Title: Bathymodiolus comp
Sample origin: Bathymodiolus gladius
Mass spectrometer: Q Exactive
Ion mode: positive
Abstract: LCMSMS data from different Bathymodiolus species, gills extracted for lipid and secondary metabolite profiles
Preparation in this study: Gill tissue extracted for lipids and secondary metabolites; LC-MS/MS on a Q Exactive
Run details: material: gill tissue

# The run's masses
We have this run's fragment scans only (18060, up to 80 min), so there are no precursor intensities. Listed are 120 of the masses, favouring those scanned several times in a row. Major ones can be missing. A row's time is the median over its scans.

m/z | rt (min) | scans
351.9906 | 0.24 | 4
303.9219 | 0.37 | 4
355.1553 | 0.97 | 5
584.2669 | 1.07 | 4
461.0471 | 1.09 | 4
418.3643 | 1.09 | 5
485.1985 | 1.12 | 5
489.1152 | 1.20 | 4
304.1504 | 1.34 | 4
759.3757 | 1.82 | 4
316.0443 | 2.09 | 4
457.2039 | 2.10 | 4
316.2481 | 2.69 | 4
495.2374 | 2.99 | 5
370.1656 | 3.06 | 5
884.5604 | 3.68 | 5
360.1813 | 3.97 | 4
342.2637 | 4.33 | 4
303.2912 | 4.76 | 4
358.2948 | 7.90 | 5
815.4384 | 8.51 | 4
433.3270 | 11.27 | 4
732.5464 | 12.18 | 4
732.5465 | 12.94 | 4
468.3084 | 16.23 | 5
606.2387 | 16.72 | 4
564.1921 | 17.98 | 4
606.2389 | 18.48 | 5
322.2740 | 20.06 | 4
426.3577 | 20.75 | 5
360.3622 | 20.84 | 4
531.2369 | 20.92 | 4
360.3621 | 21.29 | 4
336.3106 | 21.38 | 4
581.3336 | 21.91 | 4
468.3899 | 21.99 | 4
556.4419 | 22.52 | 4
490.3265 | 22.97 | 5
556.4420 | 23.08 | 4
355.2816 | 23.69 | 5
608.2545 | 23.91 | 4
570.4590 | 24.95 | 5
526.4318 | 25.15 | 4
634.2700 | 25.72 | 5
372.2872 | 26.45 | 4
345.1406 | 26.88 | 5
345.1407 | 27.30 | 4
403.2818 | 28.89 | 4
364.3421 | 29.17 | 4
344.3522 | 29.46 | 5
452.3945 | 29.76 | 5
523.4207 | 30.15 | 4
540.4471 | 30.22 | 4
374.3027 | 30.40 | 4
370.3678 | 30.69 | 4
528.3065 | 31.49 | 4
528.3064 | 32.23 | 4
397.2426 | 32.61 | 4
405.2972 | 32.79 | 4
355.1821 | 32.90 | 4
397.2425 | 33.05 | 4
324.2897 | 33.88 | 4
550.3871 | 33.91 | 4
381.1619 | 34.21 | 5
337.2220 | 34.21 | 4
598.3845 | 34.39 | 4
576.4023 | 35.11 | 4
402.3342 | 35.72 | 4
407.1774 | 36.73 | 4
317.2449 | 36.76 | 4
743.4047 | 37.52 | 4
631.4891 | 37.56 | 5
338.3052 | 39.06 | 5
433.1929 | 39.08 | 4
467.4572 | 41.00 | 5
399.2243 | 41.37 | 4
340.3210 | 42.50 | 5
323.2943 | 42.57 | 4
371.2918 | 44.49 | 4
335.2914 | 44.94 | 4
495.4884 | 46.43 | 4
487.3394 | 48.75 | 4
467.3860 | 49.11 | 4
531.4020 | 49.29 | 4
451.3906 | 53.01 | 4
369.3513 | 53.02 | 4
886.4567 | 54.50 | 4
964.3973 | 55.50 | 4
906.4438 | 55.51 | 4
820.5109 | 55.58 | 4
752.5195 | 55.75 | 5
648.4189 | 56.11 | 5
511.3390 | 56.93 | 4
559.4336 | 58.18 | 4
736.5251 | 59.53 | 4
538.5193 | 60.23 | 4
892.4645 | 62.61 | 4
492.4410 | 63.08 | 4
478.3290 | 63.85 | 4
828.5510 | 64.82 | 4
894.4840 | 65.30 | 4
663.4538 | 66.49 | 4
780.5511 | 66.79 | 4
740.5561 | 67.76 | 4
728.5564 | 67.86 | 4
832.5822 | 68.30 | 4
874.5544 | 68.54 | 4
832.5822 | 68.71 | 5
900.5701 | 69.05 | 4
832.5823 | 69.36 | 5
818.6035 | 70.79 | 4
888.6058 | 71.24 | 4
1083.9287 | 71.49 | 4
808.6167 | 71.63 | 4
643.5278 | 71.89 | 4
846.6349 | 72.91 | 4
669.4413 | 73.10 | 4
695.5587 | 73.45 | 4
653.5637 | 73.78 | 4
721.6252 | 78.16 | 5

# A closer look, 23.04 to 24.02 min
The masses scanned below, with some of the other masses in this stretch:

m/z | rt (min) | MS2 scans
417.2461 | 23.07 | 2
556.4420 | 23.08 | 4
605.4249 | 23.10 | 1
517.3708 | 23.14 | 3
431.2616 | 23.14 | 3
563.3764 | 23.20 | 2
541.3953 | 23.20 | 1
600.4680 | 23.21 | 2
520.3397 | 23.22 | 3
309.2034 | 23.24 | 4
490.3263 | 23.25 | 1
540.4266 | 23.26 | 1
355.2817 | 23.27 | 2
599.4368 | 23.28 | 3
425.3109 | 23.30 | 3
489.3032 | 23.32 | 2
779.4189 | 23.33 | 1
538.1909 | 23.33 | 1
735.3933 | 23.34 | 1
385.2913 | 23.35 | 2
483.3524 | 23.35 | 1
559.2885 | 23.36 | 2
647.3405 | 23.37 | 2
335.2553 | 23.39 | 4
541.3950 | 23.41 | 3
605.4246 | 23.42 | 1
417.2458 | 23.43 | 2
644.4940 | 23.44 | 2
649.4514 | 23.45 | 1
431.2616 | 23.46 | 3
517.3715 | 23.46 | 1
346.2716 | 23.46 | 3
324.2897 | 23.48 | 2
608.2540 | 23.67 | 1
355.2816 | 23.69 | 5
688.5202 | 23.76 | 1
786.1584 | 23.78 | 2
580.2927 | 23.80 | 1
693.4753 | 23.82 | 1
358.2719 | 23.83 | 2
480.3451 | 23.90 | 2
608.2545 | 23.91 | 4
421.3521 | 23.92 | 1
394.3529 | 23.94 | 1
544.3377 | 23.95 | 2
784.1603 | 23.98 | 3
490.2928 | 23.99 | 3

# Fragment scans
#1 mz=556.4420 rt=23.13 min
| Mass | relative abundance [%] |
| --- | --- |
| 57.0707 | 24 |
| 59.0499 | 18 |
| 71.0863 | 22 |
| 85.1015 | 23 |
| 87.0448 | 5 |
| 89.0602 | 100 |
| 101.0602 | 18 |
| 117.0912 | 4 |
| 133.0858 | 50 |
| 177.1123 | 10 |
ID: Likely Octaethylene glycol monododecyl ether, CCCCCCCCCCCCOCCOCCOCCOCCOCCOCCOCCOCCO or a close isomer (C28H58O9, [M+NH4]+). Confidence 0.73. Class: Organooxygen compounds.
Assigned peaks: 57.0707 = C4H9+; 59.0499 = C3H7O+; 71.0863 = C5H11+; 85.1015 = C6H13+; 87.0448 = C4H7O2+; 89.0602 = C4H9O2+; 101.0602 = C5H9O2+; 117.0912 = C6H13O2+; 133.0858 = C6H13O3+; 177.1123 = C8H17O4+

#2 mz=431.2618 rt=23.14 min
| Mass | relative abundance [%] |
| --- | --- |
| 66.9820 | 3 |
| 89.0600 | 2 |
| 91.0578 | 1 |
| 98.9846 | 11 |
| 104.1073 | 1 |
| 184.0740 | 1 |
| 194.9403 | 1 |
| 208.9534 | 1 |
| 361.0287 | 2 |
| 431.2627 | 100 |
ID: C20H40NaO8+; most likely C20H40O8 as [M+Na]+. No structure assigned. Confidence 0.87. Class: Carboxylic acids and derivatives. Another ion of the same compound would help confirm this.
Assigned peaks: 89.0600 = C4H9O2+; 431.2627 = C20H40NaO8+ precursor

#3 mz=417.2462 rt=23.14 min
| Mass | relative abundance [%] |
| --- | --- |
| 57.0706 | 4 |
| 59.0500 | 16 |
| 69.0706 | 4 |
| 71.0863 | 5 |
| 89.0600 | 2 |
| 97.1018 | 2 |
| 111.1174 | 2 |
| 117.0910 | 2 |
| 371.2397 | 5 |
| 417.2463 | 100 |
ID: Low-mass fragments fit 117.0910 C6H13O2+, 111.1174 C8H15+, 97.1018 C7H13+, 89.0600 C4H9O2+. No formula scored well. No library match.

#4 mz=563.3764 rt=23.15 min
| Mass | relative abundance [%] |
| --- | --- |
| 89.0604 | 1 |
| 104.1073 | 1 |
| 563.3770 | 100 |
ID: The ion is C27H56NaO10+. Another ion of the same compound would help confirm this.

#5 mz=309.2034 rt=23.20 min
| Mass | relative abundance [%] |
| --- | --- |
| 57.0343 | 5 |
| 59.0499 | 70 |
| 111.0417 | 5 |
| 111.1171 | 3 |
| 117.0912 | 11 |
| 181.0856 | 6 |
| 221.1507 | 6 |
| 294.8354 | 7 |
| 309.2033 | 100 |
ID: Tentatively 2,2,4-Trimethyl-1,3-pentadienol diisobutyrate, CC(C)C(=O)OCC(C)(C)C(OC(=O)C(C)C)C(C)C (C16H30O4, [M+Na]+). Confidence 0.52.
Assigned peaks: 57.0343 = C3H5O+; 59.0499 = C3H7O+; 111.0417 = C4H8NaO2+ loss of C12H22O2; 111.1171 = C8H15+ loss of C8H15NaO4; 117.0912 = C6H13O2+ loss of C10H17NaO2; 309.2033 = C16H30NaO4+ precursor
Candidates for C16H30O4 [M+Na]+, with the chance of each: 0.52 2,2,4-Trimethyl-1,3-pentadienol diisobutyrate, CC(C)C(=O)OCC(C)(C)C(OC(=O)C(C)C)C(C)C; 0.48 none of these

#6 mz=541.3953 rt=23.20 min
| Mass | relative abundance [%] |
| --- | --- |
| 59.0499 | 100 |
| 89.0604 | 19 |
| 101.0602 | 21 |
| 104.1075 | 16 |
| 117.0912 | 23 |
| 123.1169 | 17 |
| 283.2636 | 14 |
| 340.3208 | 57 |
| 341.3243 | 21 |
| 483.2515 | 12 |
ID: Tentatively PPG (9), CC(O)COC(C)COC(C)COC(C)COC(C)COC(C)COC(C)COC(C)COC(C)CO (C27H56O10, [M+H]+). Confidence 0.63. Class: Organooxygen compounds.
Assigned peaks: 59.0499 = C3H7O+; 89.0604 = C4H9O2+; 101.0602 = C5H9O2+; 117.0912 = C6H13O2+; 123.1169 = C9H15+; 283.2636 = C18H35O2+
Candidates for C27H56O10 [M+H]+, with the chance of each: 0.63 PPG (9), CC(O)COC(C)COC(C)COC(C)COC(C)COC(C)COC(C)COC(C)COC(C)CO; 0.37 none of these

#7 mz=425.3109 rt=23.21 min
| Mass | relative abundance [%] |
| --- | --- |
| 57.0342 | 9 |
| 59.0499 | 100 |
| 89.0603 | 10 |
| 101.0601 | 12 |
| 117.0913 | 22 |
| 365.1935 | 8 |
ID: Likely PPG (7), CC(O)COC(C)COC(C)COC(C)COC(C)COC(C)COC(C)CO (C21H44O8, [M+H]+). Confidence 0.71. Class: Organooxygen compounds.
Assigned peaks: 57.0342 = C3H5O+; 59.0499 = C3H7O+; 89.0603 = C4H9O2+ (piece *COC(C)CO); 101.0601 = C5H9O2+; 117.0913 = C6H13O2+
Candidates for C21H44O8 [M+H]+, with the chance of each: 0.71 PPG (7), CC(O)COC(C)COC(C)COC(C)COC(C)COC(C)COC(C)CO; 0.29 none of these

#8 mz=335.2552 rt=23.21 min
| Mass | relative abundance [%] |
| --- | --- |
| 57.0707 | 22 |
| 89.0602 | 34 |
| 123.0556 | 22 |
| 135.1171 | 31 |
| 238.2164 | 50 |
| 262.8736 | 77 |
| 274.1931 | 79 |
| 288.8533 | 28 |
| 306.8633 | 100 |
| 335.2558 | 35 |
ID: Low-mass fragments fit 135.1171 C10H15+, 123.0556 C6H7N2O+, 89.0602 C4H9O2+. Commonly read as 89.0602 (polyethylene glycol unit), though other structures fit. No formula scored well. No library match.

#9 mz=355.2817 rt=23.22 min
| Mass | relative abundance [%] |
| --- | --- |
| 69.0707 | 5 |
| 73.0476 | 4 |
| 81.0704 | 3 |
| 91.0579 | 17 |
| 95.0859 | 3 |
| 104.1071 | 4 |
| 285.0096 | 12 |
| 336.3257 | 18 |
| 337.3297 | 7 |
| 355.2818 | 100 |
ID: Low-mass fragments fit 104.1071 C5H14NO+, 95.0859 C7H11+, 81.0704 C6H9+. Commonly read as 104.1071 (choline), though other structures fit. No formula scored well. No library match.

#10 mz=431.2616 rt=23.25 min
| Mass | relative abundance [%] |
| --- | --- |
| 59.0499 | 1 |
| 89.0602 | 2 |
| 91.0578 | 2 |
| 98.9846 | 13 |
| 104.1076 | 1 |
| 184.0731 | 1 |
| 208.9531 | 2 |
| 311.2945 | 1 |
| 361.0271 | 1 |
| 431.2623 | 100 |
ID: C20H40NaO8+; most likely C20H40O8 as [M+Na]+. No structure assigned. Confidence 0.89. Class: Carboxylic acids and derivatives. Another ion of the same compound would help confirm this.
Assigned peaks: 59.0499 = C3H7O+; 89.0602 = C4H9O2+; 431.2623 = C20H40NaO8+ precursor

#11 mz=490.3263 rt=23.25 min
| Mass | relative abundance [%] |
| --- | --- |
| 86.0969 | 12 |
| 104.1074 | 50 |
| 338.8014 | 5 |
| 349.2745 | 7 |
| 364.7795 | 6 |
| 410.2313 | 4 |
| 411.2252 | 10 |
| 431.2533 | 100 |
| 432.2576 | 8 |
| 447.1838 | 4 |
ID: The ion is C23H50NNaO6P+.

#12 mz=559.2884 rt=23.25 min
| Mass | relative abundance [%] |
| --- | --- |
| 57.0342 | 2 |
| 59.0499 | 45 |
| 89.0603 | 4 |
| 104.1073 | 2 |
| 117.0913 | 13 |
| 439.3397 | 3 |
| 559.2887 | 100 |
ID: Low-mass fragments fit 117.0913 C6H13O2+, 89.0603 C4H9O2+. No formula scored well. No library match.

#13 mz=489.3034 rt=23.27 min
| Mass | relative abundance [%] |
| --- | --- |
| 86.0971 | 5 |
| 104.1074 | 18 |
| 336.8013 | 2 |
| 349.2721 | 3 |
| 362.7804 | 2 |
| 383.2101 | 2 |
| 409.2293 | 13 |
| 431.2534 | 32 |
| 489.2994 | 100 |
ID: Low-mass fragments fit 104.1074 C5H14NO+, 86.0971 C5H12N+. Commonly read as 104.1074 (choline), 86.0971 (leucine or isoleucine immonium), though other structures fit. No formula scored well. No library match.

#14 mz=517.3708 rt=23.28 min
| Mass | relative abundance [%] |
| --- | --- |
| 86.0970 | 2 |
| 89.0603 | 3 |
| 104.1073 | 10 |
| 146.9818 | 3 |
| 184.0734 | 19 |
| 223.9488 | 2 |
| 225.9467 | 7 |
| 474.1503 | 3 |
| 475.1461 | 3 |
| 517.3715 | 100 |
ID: Low-mass fragments fit 104.1073 C5H14NO+, 89.0603 C4H9O2+, 86.0970 C5H12N+. Commonly read as 104.1073 (choline), though other structures fit. No formula scored well. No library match.

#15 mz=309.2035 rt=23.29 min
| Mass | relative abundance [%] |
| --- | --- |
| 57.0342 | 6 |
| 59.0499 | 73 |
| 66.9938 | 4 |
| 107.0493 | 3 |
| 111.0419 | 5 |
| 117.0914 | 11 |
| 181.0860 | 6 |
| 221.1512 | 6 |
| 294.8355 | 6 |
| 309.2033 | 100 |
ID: Tentatively 2,2,4-Trimethyl-1,3-pentadienol diisobutyrate, CC(C)C(=O)OCC(C)(C)C(OC(=O)C(C)C)C(C)C (C16H30O4, [M+Na]+). Confidence 0.52.
Assigned peaks: 57.0342 = C3H5O+; 59.0499 = C3H7O+; 107.0493 = C7H7O+; 111.0419 = C4H8NaO2+ loss of C12H22O2; 117.0914 = C6H13O2+ loss of C10H17NaO2; 221.1512 = C12H22NaO2+ loss of C4H8O2; 309.2033 = C16H30NaO4+ precursor
Candidates for C16H30O4 [M+Na]+, with the chance of each: 0.52 2,2,4-Trimethyl-1,3-pentadienol diisobutyrate, CC(C)C(=O)OCC(C)(C)C(OC(=O)C(C)C)C(C)C; 0.48 none of these

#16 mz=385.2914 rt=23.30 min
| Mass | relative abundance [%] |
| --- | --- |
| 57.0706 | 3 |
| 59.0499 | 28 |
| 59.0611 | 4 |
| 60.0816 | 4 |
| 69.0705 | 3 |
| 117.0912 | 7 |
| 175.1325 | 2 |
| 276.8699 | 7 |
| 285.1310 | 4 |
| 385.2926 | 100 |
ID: Low-mass fragments fit 117.0912 C6H13O2+, 69.0705 C5H9+. No formula scored well. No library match.

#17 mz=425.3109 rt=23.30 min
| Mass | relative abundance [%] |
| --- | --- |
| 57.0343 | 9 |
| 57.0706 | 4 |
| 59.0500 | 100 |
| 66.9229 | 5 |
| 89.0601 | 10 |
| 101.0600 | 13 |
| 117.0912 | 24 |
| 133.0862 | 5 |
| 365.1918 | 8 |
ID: Likely PPG (7), CC(O)COC(C)COC(C)COC(C)COC(C)COC(C)COC(C)CO (C21H44O8, [M+H]+). Confidence 0.71. Class: Organooxygen compounds.
Assigned peaks: 57.0343 = C3H5O+; 57.0706 = C4H9+; 59.0500 = C3H7O+; 89.0601 = C4H9O2+ (piece *COC(C)CO); 101.0600 = C5H9O2+; 117.0912 = C6H13O2+; 133.0862 = C6H13O3+
Candidates for C21H44O8 [M+H]+, with the chance of each: 0.71 PPG (7), CC(O)COC(C)COC(C)COC(C)COC(C)COC(C)COC(C)CO; 0.29 none of these

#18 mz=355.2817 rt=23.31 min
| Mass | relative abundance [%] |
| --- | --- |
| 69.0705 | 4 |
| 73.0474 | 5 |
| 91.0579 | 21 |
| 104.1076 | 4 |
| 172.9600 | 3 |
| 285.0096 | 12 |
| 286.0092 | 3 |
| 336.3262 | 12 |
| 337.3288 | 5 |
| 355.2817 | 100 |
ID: Low-mass fragments fit 104.1076 C5H14NO+, 69.0705 C5H9+. Commonly read as 104.1076 (choline), though other structures fit. No formula scored well. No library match.

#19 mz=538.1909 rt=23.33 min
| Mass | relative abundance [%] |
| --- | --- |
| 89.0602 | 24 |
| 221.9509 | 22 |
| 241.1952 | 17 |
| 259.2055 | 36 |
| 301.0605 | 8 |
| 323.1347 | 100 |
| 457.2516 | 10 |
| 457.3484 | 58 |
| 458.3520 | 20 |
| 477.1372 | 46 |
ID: Low-mass fragments fit 89.0602 C4H9O2+. Commonly read as 89.0602 (polyethylene glycol unit), though other structures fit. No formula scored well. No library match.

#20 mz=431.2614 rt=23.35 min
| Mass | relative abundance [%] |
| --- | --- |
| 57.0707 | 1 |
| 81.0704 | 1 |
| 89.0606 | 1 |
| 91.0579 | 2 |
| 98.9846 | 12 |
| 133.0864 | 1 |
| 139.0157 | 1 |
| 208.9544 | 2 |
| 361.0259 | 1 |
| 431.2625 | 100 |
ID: C20H40NaO8+; most likely C20H40O8 as [M+Na]+. No structure assigned. Confidence 0.89. Class: Carboxylic acids and derivatives. Another ion of the same compound would help confirm this.
Assigned peaks: 57.0707 = C4H9+; 81.0704 = C6H9+; 89.0606 = C4H9O2+; 133.0864 = C6H13O3+; 431.2625 = C20H40NaO8+ precursor

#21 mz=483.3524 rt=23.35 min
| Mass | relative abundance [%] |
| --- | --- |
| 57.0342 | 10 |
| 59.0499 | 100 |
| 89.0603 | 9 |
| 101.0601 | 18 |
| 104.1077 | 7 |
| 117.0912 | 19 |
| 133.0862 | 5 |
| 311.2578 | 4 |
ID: Likely PPG (8), CC(O)COC(C)COC(C)COC(C)COC(C)COC(C)COC(C)COC(C)CO or a close isomer (C24H50O9, [M+H]+). Confidence 0.80. Class: Organooxygen compounds.
Assigned peaks: 57.0342 = C3H5O+; 59.0499 = C3H7O+; 89.0603 = C4H9O2+; 101.0601 = C5H9O2+; 117.0912 = C6H13O2+; 133.0862 = C6H13O3+
Candidates for C24H50O9 [M+H]+, with the chance of each: 0.21 PPG (8), CC(O)COC(C)COC(C)COC(C)COC(C)COC(C)COC(C)COC(C)CO; 0.13 CC(O)COC(C)COC(C)COC(C)COCC(C)OCC(C)OCC(C)OCC(C)O; 0.66 none of these

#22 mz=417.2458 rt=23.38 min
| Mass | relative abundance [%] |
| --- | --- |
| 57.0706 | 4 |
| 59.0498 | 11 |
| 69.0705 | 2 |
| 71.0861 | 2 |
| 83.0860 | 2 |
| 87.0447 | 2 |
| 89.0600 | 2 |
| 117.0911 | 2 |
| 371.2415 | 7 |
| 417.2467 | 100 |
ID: Precursor loses CH2O2 to 371.2415. Low-mass fragments fit 117.0911 C6H13O2+, 89.0600 C4H9O2+, 87.0447 C4H7O2+, 83.0860 C6H11+, 71.0861 C5H11+, 69.0705 C5H9+, 59.0498 C3H7O+. No formula scored well. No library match.

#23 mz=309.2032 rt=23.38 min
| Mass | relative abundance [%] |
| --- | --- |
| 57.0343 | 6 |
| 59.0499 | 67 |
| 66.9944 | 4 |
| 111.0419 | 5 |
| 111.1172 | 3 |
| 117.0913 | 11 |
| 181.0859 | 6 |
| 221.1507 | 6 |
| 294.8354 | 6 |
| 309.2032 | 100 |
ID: Tentatively 2,2,4-Trimethyl-1,3-pentadienol diisobutyrate, CC(C)C(=O)OCC(C)(C)C(OC(=O)C(C)C)C(C)C (C16H30O4, [M+Na]+). Confidence 0.52.
Assigned peaks: 57.0343 = C3H5O+; 59.0499 = C3H7O+; 111.0419 = C4H8NaO2+ loss of C12H22O2; 111.1172 = C8H15+ loss of C8H15NaO4; 117.0913 = C6H13O2+ loss of C10H17NaO2; 309.2032 = C16H30NaO4+ precursor
Candidates for C16H30O4 [M+Na]+, with the chance of each: 0.52 2,2,4-Trimethyl-1,3-pentadienol diisobutyrate, CC(C)C(=O)OCC(C)(C)C(OC(=O)C(C)C)C(C)C; 0.48 none of these

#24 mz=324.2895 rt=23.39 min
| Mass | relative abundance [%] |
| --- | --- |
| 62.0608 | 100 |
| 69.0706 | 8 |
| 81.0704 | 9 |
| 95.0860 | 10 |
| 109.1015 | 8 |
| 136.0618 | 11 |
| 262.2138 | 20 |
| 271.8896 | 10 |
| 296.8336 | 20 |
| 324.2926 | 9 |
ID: [M+H]+ of NAE 18:2, C20H37NO2 (rule-based lipid annotation).
Assigned peaks: 62.0608 = C2H8NO+; 69.0706 = C5H9+; 81.0704 = C6H9+; 95.0860 = C7H11+; 109.1015 = C8H13+; 324.2926 = C20H38NO2+ precursor

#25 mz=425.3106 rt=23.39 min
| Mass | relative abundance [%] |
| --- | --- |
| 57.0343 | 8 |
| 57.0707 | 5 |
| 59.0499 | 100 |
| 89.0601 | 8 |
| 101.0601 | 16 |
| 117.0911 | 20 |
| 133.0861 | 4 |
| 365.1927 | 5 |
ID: Likely PPG (7), CC(O)COC(C)COC(C)COC(C)COC(C)COC(C)COC(C)CO (C21H44O8, [M+H]+). Confidence 0.71. Class: Organooxygen compounds.
Assigned peaks: 57.0343 = C3H5O+; 57.0707 = C4H9+; 59.0499 = C3H7O+; 89.0601 = C4H9O2+ (piece *COC(C)CO); 101.0601 = C5H9O2+; 117.0911 = C6H13O2+; 133.0861 = C6H13O3+
Candidates for C21H44O8 [M+H]+, with the chance of each: 0.71 PPG (7), CC(O)COC(C)COC(C)COC(C)COC(C)COC(C)COC(C)CO; 0.29 none of these

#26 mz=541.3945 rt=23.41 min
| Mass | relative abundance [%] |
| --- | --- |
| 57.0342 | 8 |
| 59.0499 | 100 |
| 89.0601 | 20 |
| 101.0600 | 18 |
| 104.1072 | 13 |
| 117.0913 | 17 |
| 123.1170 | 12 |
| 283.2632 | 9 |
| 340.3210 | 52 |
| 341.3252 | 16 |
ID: Tentatively PPG (9), CC(O)COC(C)COC(C)COC(C)COC(C)COC(C)COC(C)COC(C)COC(C)CO (C27H56O10, [M+H]+). Confidence 0.63. Class: Organooxygen compounds.
Assigned peaks: 57.0342 = C3H5O+; 59.0499 = C3H7O+; 89.0601 = C4H9O2+; 101.0600 = C5H9O2+; 117.0913 = C6H13O2+; 123.1170 = C9H15+; 283.2632 = C18H35O2+
Candidates for C27H56O10 [M+H]+, with the chance of each: 0.63 PPG (9), CC(O)COC(C)COC(C)COC(C)COC(C)COC(C)COC(C)COC(C)COC(C)CO; 0.37 none of these

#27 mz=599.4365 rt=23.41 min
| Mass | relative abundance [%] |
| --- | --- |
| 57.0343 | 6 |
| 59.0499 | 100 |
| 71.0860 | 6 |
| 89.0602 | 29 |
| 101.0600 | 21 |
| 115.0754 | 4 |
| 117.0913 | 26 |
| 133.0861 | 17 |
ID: [M+H]+ of C30H62O11; a weak lead is CC(O)COC(C)COC(C)COC(C)COC(C)COCC(C)OCC(C)OCC(C)OCC(C)OCC(C)O or something close to it. Confidence 0.52. Class: Organooxygen compounds.
Assigned peaks: 57.0343 = C3H5O+; 59.0499 = C3H7O+; 71.0860 = C5H11+; 89.0602 = C4H9O2+; 101.0600 = C5H9O2+; 115.0754 = C6H11O2+; 117.0913 = C6H13O2+; 133.0861 = C6H13O3+

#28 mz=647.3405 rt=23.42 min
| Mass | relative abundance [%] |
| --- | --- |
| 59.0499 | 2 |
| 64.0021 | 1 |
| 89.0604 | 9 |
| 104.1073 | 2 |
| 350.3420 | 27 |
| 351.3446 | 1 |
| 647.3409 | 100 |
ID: Low-mass fragments fit 104.1073 C5H14NO+, 89.0604 C4H9O2+. Commonly read as 89.0604 (polyethylene glycol unit), though other structures fit. No formula scored well. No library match.

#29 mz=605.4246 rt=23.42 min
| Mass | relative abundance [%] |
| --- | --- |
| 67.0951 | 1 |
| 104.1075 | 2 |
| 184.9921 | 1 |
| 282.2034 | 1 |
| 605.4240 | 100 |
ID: Ion formula probably C30H62NaO10+. Another ion of the same compound would help confirm this.

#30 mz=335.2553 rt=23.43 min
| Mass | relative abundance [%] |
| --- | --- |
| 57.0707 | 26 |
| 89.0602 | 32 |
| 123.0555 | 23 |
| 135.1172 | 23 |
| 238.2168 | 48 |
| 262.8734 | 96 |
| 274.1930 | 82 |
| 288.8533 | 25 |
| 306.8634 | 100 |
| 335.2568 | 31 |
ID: Low-mass fragments fit 135.1172 C10H15+, 123.0555 C6H7N2O+, 89.0602 C4H9O2+. Commonly read as 89.0602 (polyethylene glycol unit), though other structures fit. No formula scored well. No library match.

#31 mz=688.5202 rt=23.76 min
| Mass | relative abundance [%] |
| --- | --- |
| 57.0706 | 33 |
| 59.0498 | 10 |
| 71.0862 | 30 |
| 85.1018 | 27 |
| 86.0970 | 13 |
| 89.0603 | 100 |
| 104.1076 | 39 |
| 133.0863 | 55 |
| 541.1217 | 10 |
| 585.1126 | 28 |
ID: The ion is C34H74NO12+. Confidence 0.99. Class: Organooxygen compounds.
Assigned peaks: 57.0706 = C4H9+; 59.0498 = C3H7O+; 71.0862 = C5H11+; 85.1018 = C6H13+; 89.0603 = C4H9O2+; 133.0863 = C6H13O3+

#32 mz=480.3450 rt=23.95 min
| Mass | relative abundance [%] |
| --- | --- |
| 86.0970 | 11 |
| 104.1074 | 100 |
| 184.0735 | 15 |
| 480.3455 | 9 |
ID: The ion is C24H51NO6P+. Confidence 1.00. Class: Glycerophospholipids.
Assigned peaks: 86.0970 = C5H12N+; 104.1074 = C5H14NO+; 184.0735 = C5H15NO4P+; 480.3455 = C24H51NO6P+ precursor

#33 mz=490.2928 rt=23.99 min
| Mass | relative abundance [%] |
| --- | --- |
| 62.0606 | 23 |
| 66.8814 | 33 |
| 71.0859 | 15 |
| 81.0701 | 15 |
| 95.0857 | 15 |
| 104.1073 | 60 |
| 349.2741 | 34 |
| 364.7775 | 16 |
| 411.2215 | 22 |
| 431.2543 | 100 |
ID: Level 3: LPE 19:3 | C24H44NO7P | [M+H]+.
Assigned peaks: 62.0606 = C2H8NO+; 71.0859 = C5H11+; 81.0701 = C6H9+; 95.0857 = C7H11+; 349.2741 = C22H37O3+ loss of C2H8NO4P

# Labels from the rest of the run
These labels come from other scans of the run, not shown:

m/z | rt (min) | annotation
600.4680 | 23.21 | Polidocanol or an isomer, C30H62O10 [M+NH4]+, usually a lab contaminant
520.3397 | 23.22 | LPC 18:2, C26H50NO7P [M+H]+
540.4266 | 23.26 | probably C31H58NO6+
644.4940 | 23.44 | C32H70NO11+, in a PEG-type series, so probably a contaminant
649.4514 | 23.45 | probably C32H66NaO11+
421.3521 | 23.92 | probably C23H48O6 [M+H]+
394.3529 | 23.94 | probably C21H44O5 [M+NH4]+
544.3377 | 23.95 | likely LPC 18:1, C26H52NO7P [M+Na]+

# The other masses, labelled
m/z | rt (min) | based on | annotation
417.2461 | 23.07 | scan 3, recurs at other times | not assigned (perhaps background, or a peak's tail)
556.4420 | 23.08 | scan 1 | likely Octaethylene glycol monododecyl ether or an isomer, C28H58O9 [M+NH4]+, usually a lab contaminant
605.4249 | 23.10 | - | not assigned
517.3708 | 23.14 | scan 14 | not assigned
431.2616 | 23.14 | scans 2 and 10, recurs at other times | probably C20H40O8 [M+Na]+ (perhaps background, or a peak's tail)
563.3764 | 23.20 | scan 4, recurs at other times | probably C27H56NaO10+ (perhaps background, or a peak's tail)
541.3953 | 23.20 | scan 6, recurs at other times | tentatively PPG (9), C27H56O10 [M+H]+, usually a lab contaminant (perhaps background, or a peak's tail)
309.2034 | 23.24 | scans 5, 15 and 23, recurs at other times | tentatively 2,2,4-Trimethyl-1,3-pentadienol diisobutyrate, C16H30O4 [M+Na]+, usually a lab contaminant (perhaps background, or a peak's tail)
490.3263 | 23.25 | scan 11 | probably C23H50NNaO6P+
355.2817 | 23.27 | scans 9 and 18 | not assigned
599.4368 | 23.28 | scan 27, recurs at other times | tentatively CC(O)COC(C)COC(C)COC(C)COC(C)COCC(C)OCC(C)OCC(C)OCC(C)OCC(C)O or an isomer, C30H62O11 [M+H]+, usually a lab contaminant (perhaps background, or a peak's tail)
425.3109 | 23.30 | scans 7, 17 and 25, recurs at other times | likely PPG (7), C21H44O8 [M+H]+, usually a lab contaminant (perhaps background, or a peak's tail)
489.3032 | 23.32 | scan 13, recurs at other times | not assigned (perhaps background, or a peak's tail)
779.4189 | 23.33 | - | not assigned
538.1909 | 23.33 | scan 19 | not assigned
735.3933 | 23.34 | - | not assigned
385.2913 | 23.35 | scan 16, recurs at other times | not assigned (perhaps background, or a peak's tail)
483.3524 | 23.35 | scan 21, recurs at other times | likely PPG (8) or an isomer, C24H50O9 [M+H]+, usually a lab contaminant (perhaps background, or a peak's tail)
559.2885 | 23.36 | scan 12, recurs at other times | not assigned (perhaps background, or a peak's tail)
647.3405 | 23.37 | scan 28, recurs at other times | not assigned (perhaps background, or a peak's tail)
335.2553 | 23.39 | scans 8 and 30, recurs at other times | not assigned (perhaps background, or a peak's tail)
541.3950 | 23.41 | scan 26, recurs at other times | tentatively PPG (9), C27H56O10 [M+H]+, usually a lab contaminant (perhaps background, or a peak's tail)
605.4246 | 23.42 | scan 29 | tentatively C30H62NaO10+
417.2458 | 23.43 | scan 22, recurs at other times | not assigned (perhaps background, or a peak's tail)
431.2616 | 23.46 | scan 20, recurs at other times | probably C20H40O8 [M+Na]+ (perhaps background, or a peak's tail)
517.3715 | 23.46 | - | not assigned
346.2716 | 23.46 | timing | probably [M+Na]+ of the molecule that gives 324.2897 (NAE 18:2)
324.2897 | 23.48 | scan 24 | NAE 18:2, C20H37NO2 [M+H]+
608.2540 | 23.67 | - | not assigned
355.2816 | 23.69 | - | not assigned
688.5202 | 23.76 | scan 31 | C34H74NO12+, in a PEG-type series, so probably a contaminant
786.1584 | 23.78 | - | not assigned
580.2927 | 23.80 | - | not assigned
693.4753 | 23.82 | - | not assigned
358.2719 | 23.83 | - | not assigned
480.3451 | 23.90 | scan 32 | C24H51NO6P+
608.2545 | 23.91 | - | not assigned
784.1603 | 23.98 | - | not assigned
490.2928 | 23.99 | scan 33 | LPE 19:3, C24H44NO7P [M+H]+

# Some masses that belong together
- At 23.48 min, 2 masses probably come from one molecule, NAE 18:2 (C20H37NO2): 324.2897 [M+H]+ and 346.2716 [M+Na]+.